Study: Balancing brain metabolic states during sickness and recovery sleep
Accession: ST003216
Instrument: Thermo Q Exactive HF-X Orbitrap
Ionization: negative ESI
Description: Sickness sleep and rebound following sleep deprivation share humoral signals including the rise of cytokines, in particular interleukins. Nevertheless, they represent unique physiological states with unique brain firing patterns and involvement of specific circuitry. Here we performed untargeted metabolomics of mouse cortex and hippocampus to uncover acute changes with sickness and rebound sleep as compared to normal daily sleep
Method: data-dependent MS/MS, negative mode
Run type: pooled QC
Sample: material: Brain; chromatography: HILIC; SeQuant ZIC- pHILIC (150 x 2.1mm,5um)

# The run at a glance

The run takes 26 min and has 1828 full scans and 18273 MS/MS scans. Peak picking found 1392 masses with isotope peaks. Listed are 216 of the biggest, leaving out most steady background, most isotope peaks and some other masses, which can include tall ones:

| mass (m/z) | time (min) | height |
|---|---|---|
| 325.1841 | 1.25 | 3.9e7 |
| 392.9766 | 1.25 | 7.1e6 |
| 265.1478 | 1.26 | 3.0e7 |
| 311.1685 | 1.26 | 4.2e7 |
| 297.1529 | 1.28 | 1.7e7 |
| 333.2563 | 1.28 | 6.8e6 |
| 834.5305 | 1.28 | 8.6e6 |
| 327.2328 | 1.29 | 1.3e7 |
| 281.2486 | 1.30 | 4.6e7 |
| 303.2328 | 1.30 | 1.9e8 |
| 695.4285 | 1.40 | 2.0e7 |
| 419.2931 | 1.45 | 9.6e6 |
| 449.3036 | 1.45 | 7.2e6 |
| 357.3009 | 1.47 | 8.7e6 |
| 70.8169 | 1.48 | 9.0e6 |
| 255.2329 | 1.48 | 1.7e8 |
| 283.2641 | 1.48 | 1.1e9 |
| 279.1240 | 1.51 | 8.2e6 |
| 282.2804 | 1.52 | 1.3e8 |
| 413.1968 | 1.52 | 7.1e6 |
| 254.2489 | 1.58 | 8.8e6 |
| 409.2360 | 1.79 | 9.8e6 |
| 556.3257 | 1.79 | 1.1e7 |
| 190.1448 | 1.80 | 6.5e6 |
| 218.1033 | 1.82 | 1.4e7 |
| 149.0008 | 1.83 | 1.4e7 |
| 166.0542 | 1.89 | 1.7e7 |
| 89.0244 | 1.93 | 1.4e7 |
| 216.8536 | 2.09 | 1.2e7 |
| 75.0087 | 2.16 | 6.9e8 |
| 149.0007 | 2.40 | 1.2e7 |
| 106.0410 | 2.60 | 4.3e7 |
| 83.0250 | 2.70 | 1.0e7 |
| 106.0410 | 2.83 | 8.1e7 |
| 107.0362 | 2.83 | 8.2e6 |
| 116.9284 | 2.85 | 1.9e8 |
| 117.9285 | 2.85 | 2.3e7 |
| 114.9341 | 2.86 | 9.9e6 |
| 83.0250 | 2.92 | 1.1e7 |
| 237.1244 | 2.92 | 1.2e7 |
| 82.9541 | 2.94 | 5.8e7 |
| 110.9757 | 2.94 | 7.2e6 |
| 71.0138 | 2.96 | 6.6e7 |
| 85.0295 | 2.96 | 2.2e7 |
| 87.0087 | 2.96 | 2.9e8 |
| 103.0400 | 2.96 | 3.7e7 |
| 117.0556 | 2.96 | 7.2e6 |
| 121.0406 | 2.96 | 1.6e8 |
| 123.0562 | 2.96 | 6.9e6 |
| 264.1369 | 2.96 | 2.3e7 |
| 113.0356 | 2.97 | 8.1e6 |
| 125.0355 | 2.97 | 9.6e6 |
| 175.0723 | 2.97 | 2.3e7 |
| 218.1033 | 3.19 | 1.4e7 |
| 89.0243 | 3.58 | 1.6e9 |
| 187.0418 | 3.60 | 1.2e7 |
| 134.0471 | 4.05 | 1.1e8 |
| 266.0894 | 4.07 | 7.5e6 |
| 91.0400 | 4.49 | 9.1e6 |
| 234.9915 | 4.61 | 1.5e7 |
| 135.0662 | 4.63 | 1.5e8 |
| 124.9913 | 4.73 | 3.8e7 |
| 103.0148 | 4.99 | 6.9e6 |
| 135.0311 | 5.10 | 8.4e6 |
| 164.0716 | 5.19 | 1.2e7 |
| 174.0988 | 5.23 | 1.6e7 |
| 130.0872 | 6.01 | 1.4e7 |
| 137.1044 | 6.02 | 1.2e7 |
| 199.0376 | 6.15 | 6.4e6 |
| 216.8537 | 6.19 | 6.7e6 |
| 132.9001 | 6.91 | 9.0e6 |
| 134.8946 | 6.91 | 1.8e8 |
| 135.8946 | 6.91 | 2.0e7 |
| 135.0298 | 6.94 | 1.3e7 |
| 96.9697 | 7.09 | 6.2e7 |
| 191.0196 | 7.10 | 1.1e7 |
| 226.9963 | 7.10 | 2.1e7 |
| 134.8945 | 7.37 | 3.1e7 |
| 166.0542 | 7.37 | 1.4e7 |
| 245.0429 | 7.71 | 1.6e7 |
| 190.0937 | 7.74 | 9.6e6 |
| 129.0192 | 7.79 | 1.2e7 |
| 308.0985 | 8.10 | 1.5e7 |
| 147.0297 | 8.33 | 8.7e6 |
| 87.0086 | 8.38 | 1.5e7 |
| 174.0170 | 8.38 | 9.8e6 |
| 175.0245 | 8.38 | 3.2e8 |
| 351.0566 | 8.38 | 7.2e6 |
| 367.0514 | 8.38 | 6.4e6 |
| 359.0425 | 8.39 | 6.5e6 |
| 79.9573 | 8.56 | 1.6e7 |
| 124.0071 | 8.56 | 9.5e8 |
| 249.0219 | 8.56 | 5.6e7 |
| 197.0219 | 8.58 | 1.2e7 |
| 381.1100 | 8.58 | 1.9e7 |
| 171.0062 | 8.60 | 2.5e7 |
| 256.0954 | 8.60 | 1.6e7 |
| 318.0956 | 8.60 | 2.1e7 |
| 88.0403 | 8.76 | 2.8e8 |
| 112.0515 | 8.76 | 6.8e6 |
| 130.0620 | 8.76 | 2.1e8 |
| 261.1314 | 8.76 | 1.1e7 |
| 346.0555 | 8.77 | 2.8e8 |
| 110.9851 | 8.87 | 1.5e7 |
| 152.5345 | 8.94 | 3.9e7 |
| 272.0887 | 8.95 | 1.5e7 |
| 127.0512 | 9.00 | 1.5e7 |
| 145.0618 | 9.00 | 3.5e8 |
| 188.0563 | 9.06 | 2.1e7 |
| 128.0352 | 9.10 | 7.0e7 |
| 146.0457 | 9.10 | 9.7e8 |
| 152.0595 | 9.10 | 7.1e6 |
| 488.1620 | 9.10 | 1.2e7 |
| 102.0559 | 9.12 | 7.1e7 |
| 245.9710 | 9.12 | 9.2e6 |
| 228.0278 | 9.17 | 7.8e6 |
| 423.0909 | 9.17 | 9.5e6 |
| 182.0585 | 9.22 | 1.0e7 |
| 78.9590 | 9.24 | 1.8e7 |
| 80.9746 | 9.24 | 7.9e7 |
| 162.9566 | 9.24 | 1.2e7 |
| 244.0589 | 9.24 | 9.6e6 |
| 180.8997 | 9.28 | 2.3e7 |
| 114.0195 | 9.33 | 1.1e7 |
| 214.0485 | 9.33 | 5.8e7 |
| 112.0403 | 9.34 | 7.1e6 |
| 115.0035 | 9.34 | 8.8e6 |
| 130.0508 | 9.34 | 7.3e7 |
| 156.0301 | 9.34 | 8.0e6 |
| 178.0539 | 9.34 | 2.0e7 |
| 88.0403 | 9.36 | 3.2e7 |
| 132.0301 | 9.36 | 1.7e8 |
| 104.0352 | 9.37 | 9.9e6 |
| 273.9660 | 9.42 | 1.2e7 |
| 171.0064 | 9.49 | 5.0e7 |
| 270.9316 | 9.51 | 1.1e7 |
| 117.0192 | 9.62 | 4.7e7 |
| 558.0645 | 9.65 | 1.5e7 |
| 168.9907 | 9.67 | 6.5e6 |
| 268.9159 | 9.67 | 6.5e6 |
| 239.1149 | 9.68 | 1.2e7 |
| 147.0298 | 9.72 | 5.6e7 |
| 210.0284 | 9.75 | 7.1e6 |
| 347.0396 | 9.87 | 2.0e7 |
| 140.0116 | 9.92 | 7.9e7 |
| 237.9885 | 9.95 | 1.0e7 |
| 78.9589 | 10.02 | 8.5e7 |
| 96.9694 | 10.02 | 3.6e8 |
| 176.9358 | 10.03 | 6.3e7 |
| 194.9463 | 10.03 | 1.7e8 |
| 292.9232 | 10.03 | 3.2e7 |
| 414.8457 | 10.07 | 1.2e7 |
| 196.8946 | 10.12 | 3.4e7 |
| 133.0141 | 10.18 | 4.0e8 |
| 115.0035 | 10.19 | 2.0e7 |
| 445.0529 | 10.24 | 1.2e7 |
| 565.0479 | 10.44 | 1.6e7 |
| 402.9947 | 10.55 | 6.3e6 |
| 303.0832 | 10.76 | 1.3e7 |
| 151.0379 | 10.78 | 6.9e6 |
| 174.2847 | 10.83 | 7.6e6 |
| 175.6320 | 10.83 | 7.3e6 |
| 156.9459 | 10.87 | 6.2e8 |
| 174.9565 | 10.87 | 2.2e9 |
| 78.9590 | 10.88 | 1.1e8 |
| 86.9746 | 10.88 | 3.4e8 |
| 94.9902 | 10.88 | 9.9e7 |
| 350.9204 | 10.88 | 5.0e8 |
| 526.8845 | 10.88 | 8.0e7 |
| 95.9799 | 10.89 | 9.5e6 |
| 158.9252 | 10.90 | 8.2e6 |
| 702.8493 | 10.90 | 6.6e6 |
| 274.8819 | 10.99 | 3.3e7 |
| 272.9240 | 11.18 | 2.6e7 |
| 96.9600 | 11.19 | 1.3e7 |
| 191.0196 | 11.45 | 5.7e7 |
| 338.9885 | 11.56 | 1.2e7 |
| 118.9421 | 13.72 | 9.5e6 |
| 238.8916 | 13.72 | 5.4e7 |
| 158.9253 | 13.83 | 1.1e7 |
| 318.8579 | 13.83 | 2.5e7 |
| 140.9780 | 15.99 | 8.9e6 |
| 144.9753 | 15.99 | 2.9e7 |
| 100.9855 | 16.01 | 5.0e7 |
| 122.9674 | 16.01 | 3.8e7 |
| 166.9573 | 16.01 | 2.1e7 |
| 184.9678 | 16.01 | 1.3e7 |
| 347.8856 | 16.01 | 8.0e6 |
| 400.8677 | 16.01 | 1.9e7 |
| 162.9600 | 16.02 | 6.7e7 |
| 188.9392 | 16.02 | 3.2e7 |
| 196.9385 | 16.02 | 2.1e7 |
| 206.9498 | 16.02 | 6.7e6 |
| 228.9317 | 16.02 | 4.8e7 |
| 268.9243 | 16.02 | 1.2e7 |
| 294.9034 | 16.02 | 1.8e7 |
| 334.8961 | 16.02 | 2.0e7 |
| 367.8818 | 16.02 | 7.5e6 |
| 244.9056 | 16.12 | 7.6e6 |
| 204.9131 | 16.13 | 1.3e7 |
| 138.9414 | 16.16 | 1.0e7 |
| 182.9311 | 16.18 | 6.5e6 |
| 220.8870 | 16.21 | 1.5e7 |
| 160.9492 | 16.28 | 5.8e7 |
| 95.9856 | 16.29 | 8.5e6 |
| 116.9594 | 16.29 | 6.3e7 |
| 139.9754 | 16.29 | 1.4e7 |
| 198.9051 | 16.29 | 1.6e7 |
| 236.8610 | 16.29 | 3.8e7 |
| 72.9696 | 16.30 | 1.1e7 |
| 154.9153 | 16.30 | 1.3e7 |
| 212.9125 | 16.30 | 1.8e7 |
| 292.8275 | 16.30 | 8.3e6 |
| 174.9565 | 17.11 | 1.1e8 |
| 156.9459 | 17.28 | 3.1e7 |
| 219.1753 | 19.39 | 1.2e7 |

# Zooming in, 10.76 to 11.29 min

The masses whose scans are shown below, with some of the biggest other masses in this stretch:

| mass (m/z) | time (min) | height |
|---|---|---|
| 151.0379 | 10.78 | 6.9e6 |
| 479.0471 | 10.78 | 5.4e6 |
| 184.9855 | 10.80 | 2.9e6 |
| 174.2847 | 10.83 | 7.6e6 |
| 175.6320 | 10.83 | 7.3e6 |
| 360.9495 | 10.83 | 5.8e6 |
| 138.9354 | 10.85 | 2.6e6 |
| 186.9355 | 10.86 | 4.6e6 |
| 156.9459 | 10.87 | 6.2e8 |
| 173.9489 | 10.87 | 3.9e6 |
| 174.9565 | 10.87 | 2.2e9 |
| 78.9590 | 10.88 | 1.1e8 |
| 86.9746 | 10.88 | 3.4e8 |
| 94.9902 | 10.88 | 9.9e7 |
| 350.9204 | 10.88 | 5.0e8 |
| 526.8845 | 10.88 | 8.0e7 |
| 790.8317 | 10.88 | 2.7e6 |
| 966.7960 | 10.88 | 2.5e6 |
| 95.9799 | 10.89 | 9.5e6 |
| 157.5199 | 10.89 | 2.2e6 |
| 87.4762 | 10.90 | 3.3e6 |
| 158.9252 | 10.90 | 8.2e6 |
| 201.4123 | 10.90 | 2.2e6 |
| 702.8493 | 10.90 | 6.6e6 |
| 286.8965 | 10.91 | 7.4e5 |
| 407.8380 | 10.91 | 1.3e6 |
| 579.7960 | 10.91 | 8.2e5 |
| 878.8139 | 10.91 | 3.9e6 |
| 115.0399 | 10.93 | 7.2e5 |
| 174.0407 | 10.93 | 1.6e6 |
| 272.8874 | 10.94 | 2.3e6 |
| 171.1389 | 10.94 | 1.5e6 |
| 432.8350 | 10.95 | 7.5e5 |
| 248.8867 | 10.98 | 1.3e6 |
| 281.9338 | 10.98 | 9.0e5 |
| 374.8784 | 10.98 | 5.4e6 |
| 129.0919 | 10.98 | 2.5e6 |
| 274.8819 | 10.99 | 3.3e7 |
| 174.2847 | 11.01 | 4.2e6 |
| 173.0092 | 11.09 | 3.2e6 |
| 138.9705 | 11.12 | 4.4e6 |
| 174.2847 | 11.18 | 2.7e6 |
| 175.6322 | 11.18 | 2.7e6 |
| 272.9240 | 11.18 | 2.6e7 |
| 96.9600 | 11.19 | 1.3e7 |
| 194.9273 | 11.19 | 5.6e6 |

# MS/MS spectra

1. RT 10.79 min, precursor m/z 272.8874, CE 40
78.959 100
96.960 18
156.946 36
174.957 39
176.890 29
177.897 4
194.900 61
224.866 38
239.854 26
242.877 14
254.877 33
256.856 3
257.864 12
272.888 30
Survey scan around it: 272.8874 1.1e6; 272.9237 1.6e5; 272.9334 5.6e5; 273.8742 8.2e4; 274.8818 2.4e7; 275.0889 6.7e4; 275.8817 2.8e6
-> Reads as inorganic or metal-containing ion.

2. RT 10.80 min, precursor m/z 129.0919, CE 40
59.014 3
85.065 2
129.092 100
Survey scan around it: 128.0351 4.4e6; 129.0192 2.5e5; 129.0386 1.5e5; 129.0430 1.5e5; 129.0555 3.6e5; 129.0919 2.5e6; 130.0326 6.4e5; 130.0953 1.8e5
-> Likely formula C7H14O2 ([M-H]-, ion C7H13O2-). Likely class: Fatty Acyls. A better scan would help confirm this.
Chance of each structure for C7H14O2 [M-H]-: 3,4-dimethyl valeric acid, CC(C)C(C)CC(=O)O, p=0.08 | 2-Ethyl-2-methylbutanoic acid, CCC(C)(CC)C(=O)O, p=0.05 | 2,2-Dimethylpentanoic acid, CCCC(C)(C)C(=O)O, p=0.03 | none of these, p=0.84
Annotated peaks: m/z 59.014 C2H3O2- loss of C5H10 | m/z 85.065 C5H9O- loss of C2H4O | m/z 129.092 precursor

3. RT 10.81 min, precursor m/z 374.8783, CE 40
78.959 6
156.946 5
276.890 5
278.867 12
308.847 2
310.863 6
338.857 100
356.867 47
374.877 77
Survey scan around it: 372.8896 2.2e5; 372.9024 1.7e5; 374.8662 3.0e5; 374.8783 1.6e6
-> Reads as inorganic or metal-containing ion.

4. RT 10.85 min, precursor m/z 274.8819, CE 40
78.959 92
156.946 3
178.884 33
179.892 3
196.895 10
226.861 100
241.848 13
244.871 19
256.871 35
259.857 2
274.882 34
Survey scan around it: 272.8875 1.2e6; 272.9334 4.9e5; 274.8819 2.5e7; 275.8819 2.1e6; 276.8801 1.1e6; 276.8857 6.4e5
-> Reads as inorganic or metal-containing ion.

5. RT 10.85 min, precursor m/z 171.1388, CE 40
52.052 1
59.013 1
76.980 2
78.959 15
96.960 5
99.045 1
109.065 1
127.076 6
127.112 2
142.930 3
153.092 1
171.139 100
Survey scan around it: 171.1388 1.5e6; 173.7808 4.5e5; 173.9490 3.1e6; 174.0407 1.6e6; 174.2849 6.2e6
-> Likely formula C10H20O2 ([M-H]-, ion C10H19O2-).

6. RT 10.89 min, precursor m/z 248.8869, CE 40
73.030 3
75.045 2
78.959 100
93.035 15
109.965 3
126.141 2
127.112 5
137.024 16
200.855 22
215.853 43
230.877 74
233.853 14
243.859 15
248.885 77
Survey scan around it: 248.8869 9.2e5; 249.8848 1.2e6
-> Reads as inorganic or metal-containing ion.

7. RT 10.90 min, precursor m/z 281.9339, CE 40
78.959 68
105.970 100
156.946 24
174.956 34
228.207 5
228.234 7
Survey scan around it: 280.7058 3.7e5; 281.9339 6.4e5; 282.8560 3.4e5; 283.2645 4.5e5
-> Reads as inorganic or metal-containing ion.

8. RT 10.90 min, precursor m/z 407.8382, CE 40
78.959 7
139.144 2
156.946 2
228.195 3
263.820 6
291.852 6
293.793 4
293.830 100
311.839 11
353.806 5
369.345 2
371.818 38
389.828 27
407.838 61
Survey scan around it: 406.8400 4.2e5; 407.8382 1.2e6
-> Reads as inorganic or metal-containing ion.

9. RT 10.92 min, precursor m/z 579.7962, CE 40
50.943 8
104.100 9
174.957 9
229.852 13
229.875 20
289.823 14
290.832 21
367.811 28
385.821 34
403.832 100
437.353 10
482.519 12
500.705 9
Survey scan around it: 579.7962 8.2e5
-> Reads as inorganic or metal-containing ion.

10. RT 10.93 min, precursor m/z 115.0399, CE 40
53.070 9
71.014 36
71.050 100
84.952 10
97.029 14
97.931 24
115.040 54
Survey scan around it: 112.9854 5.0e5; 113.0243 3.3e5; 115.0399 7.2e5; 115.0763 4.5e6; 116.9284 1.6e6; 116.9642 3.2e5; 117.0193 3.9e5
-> Likely formula C5H8O3 ([M-H]-, ion C5H7O3-).
Chance of each structure for C5H8O3 [M-H]-: 3-hydroxycyclobutane-1-carboxylic acid, O=C(O)C1CC(O)C1, p=0.18 | 4-hydroxypent-2-enoic acid, CC(O)C=CC(=O)O, p=0.15 | 2-hydroxycyclobutane-1-carboxylic acid, O=C(O)C1CCC1O, p=0.06 | 5-oxopentanoate, O=CCCCC(=O)O, p=0.04 | 4-methyloxetane-2-carboxylic acid, CC1CC(C(=O)O)O1, p=0.03 | none of these, p=0.54
Annotated peaks: m/z 71.014 C3H3O2- loss of C2H4O | m/z 71.050 C4H7O- loss of CO2 | m/z 97.029 C5H5O2- loss of H2O | m/z 115.040 precursor

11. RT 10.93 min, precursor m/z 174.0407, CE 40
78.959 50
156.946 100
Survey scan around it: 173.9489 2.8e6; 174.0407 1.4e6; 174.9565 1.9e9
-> Best ion formula, uncertain: C6H8NO5-. Some main peaks are unassigned, so the spectrum may be mixed. The spectrum may be mixed.

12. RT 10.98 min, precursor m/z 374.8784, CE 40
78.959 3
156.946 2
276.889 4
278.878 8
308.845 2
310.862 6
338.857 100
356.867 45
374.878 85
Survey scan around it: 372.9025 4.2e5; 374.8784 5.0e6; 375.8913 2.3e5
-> Reads as inorganic or metal-containing ion.

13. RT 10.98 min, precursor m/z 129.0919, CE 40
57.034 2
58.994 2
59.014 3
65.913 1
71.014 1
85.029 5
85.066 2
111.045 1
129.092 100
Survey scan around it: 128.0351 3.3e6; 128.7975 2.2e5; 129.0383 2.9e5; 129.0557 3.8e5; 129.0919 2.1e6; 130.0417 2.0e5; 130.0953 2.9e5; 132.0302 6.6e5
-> Likely formula C7H14O2 ([M-H]-, ion C7H13O2-). Likely class: Fatty Acyls.
Chance of each structure for C7H14O2 [M-H]-: 3,4-dimethyl valeric acid, CC(C)C(C)CC(=O)O, p=0.04 | 2-Ethyl-2-methylbutanoic acid, CCC(C)(CC)C(=O)O, p=0.04 | 2,2-Dimethylpentanoic acid, CCCC(C)(C)C(=O)O, p=0.04 | none of these, p=0.88
Annotated peaks: m/z 57.034 C3H5O- loss of C4H8O | m/z 59.014 C2H3O2- loss of C5H10 | m/z 71.014 C3H3O2- loss of C4H10 | m/z 85.029 C4H5O2- loss of C3H8 | m/z 85.066 C5H9O- loss of C2H4O | m/z 129.092 precursor

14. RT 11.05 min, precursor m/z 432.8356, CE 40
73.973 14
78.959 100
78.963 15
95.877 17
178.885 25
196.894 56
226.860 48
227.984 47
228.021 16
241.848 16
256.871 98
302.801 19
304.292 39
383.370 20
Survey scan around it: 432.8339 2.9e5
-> Reads as inorganic or metal-containing ion.

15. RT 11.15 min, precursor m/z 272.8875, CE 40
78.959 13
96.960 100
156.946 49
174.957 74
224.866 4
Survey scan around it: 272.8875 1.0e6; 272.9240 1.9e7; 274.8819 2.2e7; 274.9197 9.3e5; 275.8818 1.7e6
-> Reads as inorganic or metal-containing ion. The spectrum may be mixed.

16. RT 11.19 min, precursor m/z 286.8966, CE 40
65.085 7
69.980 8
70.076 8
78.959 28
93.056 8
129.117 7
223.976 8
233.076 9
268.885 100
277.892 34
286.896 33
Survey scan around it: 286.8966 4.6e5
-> Losses from the precursor: H2O to 268.885.

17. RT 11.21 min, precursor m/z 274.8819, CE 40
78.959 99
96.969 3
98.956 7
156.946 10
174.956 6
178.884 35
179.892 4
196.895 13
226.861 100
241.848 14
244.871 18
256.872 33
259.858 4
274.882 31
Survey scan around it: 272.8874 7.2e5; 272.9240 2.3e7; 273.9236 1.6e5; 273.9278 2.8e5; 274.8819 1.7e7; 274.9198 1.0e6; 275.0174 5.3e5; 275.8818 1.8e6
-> Reads as inorganic or metal-containing ion.

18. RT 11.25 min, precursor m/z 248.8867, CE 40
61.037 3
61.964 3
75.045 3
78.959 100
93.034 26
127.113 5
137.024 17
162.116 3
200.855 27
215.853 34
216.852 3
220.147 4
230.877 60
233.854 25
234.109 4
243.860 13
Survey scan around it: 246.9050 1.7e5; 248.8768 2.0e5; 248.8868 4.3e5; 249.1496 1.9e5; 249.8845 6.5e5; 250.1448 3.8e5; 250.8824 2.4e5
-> Reads as inorganic or metal-containing ion.

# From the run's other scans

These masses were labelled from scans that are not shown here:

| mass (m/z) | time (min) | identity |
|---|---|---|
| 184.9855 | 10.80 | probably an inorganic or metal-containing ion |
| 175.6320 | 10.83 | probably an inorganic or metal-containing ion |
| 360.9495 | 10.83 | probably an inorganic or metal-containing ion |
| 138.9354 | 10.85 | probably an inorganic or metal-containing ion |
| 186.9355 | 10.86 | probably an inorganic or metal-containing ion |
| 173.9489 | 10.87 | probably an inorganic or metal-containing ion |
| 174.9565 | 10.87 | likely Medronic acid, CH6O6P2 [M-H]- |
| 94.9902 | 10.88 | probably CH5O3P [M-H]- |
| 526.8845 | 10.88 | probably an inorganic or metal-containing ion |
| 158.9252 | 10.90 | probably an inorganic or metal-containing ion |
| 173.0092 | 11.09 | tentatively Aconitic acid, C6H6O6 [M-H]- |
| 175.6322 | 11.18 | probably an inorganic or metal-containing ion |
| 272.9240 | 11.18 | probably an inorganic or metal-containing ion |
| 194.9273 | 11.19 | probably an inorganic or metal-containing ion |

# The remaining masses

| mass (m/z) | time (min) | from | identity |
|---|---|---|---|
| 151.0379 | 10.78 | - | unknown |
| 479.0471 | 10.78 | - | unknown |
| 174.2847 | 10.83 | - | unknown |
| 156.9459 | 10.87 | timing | probably [M-H-H2O]- of the molecule that gives 174.9565 (likely Medronic acid) |
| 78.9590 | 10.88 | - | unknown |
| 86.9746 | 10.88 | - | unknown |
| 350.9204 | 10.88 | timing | probably [2M-H]- of the molecule that gives 174.9565 (likely Medronic acid) |
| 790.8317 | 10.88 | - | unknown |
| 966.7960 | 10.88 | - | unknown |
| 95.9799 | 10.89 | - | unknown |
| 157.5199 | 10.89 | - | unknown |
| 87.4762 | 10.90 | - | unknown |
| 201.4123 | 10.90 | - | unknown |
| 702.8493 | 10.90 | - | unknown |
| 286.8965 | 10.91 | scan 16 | unknown |
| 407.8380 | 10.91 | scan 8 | probably an inorganic or metal-containing ion |
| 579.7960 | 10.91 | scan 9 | probably an inorganic or metal-containing ion |
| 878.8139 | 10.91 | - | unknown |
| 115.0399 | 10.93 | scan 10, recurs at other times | probably C5H8O3 [M-H]- (perhaps background, or a peak's tail) |
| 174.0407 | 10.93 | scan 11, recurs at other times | tentatively C6H8NO5- (the spectrum may be mixed) (perhaps background, or a peak's tail) |
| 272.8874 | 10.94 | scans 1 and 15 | probably an inorganic or metal-containing ion |
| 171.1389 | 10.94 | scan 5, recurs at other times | probably C10H20O2 [M-H]- (perhaps background, or a peak's tail) |
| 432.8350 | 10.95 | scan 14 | probably an inorganic or metal-containing ion |
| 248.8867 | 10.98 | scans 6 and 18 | probably an inorganic or metal-containing ion |
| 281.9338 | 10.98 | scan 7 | probably an inorganic or metal-containing ion |
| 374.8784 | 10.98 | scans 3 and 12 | probably an inorganic or metal-containing ion |
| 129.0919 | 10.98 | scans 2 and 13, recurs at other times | probably C7H14O2 [M-H]- (perhaps background, or a peak's tail) |
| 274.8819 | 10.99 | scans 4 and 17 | probably an inorganic or metal-containing ion |
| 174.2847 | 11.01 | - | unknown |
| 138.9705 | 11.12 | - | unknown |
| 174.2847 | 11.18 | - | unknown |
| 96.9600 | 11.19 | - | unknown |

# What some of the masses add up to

- At 10.87 min, 3 masses probably come from one molecule, likely Medronic acid (CH6O6P2): 174.9565 [M-H]-, 156.9459 [M-H-H2O]- and 350.9204 [2M-H]-.